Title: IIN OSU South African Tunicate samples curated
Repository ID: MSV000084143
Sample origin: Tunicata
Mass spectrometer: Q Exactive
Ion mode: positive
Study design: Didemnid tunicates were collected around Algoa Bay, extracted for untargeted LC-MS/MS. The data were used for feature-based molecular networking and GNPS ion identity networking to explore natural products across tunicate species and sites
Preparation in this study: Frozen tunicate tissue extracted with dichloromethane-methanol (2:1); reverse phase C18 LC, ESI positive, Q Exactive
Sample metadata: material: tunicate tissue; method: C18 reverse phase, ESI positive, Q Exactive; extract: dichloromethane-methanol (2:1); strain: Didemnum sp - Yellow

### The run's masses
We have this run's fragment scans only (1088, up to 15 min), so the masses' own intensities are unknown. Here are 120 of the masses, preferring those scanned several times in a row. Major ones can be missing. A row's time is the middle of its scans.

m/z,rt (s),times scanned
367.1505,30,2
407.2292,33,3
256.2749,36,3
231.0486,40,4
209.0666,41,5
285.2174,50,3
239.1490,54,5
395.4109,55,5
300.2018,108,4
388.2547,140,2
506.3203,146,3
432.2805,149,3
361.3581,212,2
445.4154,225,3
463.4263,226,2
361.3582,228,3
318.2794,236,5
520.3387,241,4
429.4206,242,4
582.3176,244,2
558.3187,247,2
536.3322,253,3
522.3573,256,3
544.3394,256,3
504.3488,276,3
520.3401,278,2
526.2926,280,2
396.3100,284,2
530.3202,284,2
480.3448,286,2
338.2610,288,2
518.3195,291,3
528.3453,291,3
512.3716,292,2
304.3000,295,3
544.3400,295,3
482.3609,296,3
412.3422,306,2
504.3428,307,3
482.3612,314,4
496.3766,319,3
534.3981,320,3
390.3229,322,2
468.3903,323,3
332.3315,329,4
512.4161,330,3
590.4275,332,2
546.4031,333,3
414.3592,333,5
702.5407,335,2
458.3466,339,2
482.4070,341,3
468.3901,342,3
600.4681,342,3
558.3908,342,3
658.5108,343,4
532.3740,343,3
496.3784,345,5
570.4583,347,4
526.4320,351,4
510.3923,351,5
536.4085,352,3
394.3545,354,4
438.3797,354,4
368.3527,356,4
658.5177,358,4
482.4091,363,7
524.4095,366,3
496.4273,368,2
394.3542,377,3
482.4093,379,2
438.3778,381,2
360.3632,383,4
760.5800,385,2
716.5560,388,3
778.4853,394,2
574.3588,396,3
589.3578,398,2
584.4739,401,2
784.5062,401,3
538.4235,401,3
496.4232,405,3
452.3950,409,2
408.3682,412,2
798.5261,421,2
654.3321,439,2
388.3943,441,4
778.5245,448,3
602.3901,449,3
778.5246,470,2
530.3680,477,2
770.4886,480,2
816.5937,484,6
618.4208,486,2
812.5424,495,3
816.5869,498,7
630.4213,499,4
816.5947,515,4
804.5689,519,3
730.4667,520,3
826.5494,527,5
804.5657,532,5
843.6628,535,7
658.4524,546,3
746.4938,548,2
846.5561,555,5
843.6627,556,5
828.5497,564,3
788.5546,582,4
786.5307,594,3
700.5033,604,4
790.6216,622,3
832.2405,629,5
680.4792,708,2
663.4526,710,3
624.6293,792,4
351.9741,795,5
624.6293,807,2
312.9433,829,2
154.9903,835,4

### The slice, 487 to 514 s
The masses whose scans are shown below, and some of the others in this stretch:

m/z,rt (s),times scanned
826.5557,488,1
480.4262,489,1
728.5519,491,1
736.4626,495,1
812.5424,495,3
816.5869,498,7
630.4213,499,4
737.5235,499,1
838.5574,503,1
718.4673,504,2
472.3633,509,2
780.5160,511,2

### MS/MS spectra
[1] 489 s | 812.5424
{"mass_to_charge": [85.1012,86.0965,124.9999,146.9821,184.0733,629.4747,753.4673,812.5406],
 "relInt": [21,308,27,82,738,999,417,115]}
Tentative composition C44H79NO10P+. (p = 0.87). Class: Glycerophospholipids. A better scan would help confirm this.
Peak formulas, by exact mass:
  86.0965: C5H12N+
  629.4747: C32H70O9P+
  753.4673: C41H70O10P+
  812.5406: C44H79NO10P+ precursor

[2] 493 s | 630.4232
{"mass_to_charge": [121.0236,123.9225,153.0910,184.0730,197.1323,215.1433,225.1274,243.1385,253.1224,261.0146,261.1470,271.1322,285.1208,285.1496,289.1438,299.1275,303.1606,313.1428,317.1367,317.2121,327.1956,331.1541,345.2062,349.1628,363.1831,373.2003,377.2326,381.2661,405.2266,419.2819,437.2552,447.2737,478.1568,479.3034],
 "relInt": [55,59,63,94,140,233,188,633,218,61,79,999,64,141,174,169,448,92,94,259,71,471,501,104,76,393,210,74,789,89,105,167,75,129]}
No confident match or formula.

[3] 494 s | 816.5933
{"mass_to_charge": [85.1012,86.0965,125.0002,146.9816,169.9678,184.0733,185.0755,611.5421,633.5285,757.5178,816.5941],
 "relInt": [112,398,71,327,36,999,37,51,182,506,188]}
Losses from the precursor: C3H9N to 757.5178. By mass alone: 86.0965 C5H12N+, 85.1012 C6H13+.

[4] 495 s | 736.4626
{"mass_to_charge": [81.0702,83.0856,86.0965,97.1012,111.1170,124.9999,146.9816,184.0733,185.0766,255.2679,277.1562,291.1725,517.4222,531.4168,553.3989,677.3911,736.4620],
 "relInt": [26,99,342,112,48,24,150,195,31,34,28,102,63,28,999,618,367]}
Tentative composition C39H63N5NaO7+. (p = 0.57).
Peak formulas, by exact mass:
  83.0856: C6H11+
  86.0965: C5H12N+
  97.1012: C7H13+
  111.1170: C8H15+
  291.1725: C19H24NaO+
  677.3911: C36H54N4NaO7+
  736.4620: C39H63N5NaO7+ precursor

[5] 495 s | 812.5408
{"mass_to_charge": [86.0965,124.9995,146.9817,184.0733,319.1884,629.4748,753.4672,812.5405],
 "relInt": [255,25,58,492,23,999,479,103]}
Ion formula C44H79NO10P+; adduct and structure open. (p = 0.92). Class: Glycerophospholipids. A better scan would help confirm this.
Peak formulas, by exact mass:
  86.0965: C5H12N+
  629.4748: C32H70O9P+
  753.4672: C41H70O10P+
  812.5405: C44H79NO10P+ precursor

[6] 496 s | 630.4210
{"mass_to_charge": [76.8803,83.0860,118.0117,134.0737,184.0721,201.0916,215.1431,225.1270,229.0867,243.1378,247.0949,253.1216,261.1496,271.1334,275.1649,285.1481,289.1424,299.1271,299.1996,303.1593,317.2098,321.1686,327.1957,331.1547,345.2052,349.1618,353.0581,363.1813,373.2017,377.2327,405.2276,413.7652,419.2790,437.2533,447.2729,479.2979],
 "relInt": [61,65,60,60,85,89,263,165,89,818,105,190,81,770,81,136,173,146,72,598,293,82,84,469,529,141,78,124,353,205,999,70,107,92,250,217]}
By mass alone: 83.0860 C6H11+.

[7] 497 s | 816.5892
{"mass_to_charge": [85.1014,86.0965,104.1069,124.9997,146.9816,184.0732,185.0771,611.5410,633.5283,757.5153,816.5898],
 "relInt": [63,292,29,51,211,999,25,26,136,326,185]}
Tentative composition C46H84NNaO7P+. (p = 0.57). Class: Glycerophospholipids.
Peak formulas, by exact mass:
  85.1014: C6H13+
  86.0965: C5H12N+
  146.9816: C2H5NaO4P+
  757.5153: C43H75NaO7P+
  816.5898: C46H84NNaO7P+ precursor

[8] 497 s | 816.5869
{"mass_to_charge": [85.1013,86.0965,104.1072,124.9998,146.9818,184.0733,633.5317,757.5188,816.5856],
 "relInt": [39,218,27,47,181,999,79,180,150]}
Tentative composition C46H84NNaO7P+. (p = 0.73). Class: Glycerophospholipids.
Peak formulas, by exact mass:
  86.0965: C5H12N+
  146.9818: C2H5NaO4P+
  816.5856: C46H84NNaO7P+ precursor

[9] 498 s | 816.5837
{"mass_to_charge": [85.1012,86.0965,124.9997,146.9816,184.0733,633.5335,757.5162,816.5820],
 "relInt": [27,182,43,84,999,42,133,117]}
Tentative composition C46H84NNaO7P+. (p = 0.57). Class: Glycerophospholipids.
Peak formulas, by exact mass:
  86.0965: C5H12N+
  146.9816: C2H5NaO4P+
  633.5335: C38H75NaO3P+
  757.5162: C43H75NaO7P+
  816.5820: C46H84NNaO7P+ precursor

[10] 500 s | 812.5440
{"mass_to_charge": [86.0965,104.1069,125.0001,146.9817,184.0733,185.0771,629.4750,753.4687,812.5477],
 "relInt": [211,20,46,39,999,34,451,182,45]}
Tentatively CCCCCC=CCC1OC1CCCCCCCC(=O)OC(COC(=O)CCCCCCCCc1oc(CCC)c(C)c1C)COP(=O)([O-])OCC[N+](C)(C)C or a related isomer (C44H78NO10P, [M+H]+). (p = 0.51). Class: Glycerophospholipids.
Peak formulas, by exact mass:
  86.0965: C5H12N+
  125.0001: C2H6O4P+
  753.4687: C41H70O10P+
  812.5477: C44H79NO10P+ precursor

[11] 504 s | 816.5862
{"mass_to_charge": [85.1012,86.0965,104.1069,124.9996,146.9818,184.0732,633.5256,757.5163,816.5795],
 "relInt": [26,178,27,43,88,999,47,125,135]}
Tentative composition C46H84NNaO7P+. (p = 0.57). Class: Glycerophospholipids.
Peak formulas, by exact mass:
  86.0965: C5H12N+
  146.9818: C2H5NaO4P+
  633.5256: C43H69O3+
  757.5163: C43H75NaO7P+
  816.5795: C46H84NNaO7P+ precursor

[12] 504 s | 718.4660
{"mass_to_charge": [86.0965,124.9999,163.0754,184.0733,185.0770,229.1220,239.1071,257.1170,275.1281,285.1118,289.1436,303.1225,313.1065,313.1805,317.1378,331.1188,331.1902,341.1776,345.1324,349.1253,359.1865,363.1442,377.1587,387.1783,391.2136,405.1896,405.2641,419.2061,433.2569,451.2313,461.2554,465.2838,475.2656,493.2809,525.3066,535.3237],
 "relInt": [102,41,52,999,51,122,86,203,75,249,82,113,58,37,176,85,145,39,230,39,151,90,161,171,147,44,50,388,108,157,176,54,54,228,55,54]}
Ranked ion formulas (unconfirmed): C37H69NO10P+ 0.59. Under C37H69NO10P+: fragment formulas: 475.2656 C20H44O10P+, 465.2838 C26H41O7+, 433.2569 C18H42O9P+, 405.2641 C24H37O5+, 405.1896 C15H34O10P+, 387.1783 C15H32O9P+, 363.1442 C19H23O7+, 359.1865 C21H27O5+, 331.1902 C20H27O4+, 331.1188 C18H19O6+, 317.1378 C18H21O5+, 313.1065 C18H17O5+, 303.1225 C17H19O5+, 289.1436 C17H21O4+, 285.1118 C17H17O4+, 275.1281 C16H19O4+, 257.1170 C16H17O3+, 239.1071 C16H15O2+, 229.1220 C15H17O2+, 163.0754 C10H11O2+, 124.9999 C2H6O4P+, 86.0965 C5H12N+.

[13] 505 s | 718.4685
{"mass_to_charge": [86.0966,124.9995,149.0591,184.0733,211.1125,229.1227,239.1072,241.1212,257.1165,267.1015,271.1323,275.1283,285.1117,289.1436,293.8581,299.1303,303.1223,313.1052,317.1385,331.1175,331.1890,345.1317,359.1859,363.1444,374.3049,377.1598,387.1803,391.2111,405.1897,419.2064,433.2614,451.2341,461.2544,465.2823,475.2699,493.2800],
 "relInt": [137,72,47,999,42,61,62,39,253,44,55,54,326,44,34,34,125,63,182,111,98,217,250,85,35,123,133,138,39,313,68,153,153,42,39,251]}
By mass alone: 86.0966 C5H12N+. Ranked ion formulas (unconfirmed): C37H69NO10P+ 0.12.

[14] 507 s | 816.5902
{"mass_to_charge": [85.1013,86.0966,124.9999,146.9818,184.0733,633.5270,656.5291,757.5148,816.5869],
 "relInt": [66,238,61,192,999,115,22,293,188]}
Tentative composition C46H84NNaO7P+. (p = 0.57). Class: Glycerophospholipids.
Peak formulas, by exact mass:
  85.1013: C6H13+
  86.0966: C5H12N+
  146.9818: C2H5NaO4P+
  633.5270: C43H69O3+
  757.5148: C43H75NaO7P+
  816.5869: C46H84NNaO7P+ precursor

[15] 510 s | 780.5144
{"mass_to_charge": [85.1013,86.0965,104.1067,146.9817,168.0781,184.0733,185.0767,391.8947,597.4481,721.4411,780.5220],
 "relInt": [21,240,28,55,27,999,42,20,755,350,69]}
Losses from the precursor: C3H9N to 721.4411. By mass alone: 86.0965 C5H12N+.

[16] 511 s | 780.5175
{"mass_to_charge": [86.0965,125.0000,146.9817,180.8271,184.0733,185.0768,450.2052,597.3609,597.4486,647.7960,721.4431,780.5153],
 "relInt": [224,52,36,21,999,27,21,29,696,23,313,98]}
Losses from the precursor: C3H9N to 721.4431. By mass alone: 86.0965 C5H12N+.

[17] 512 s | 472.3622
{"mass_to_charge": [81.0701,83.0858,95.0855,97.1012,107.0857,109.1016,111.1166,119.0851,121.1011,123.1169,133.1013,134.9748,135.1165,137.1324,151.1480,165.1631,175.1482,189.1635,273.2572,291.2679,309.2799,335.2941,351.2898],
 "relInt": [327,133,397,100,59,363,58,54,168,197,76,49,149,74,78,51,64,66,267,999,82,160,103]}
Likely formula C26H46O6 ([M+NH4]+, ion C26H50NO6+). (p = 0.97).
Peak formulas, by exact mass:
  81.0701: C6H9+
  83.0858: C6H11+
  95.0855: C7H11+
  97.1012: C7H13+
  107.0857: C8H11+
  109.1016: C8H13+
  111.1166: C8H15+
  119.0851: C9H11+
  121.1011: C9H13+
  123.1169: C9H15+
  133.1013: C10H13+
  135.1165: C10H15+
  137.1324: C10H17+
  151.1480: C11H19+
  165.1631: C12H21+
  175.1482: C13H19+
  189.1635: C14H21+
  291.2679: C20H35O+
  309.2799: C20H37O2+
  335.2941: C22H39O2+
  351.2898: C22H39O3+

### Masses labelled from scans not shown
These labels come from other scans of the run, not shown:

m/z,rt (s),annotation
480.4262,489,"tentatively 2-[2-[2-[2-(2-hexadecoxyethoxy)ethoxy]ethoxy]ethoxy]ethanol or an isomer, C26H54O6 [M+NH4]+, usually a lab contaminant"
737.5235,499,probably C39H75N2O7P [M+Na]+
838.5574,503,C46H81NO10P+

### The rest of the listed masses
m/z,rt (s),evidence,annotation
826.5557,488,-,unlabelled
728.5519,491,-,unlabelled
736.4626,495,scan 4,tentatively C39H63N5NaO7+
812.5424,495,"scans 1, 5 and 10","tentatively CCCCCC=CCC1OC1CCCCCCCC(=O)OC(COC(=O)CCCCCCCCc1oc(CCC)c(C)c1C)COP(=O)([O-])OCC[N+](C)(C)C or an isomer, C44H78NO10P [M+H]+"
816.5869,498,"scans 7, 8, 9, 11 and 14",tentatively C46H84NNaO7P+
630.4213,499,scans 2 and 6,unlabelled
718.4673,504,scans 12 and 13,unlabelled
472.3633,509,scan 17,probably C26H46O6 [M+NH4]+
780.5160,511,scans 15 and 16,unlabelled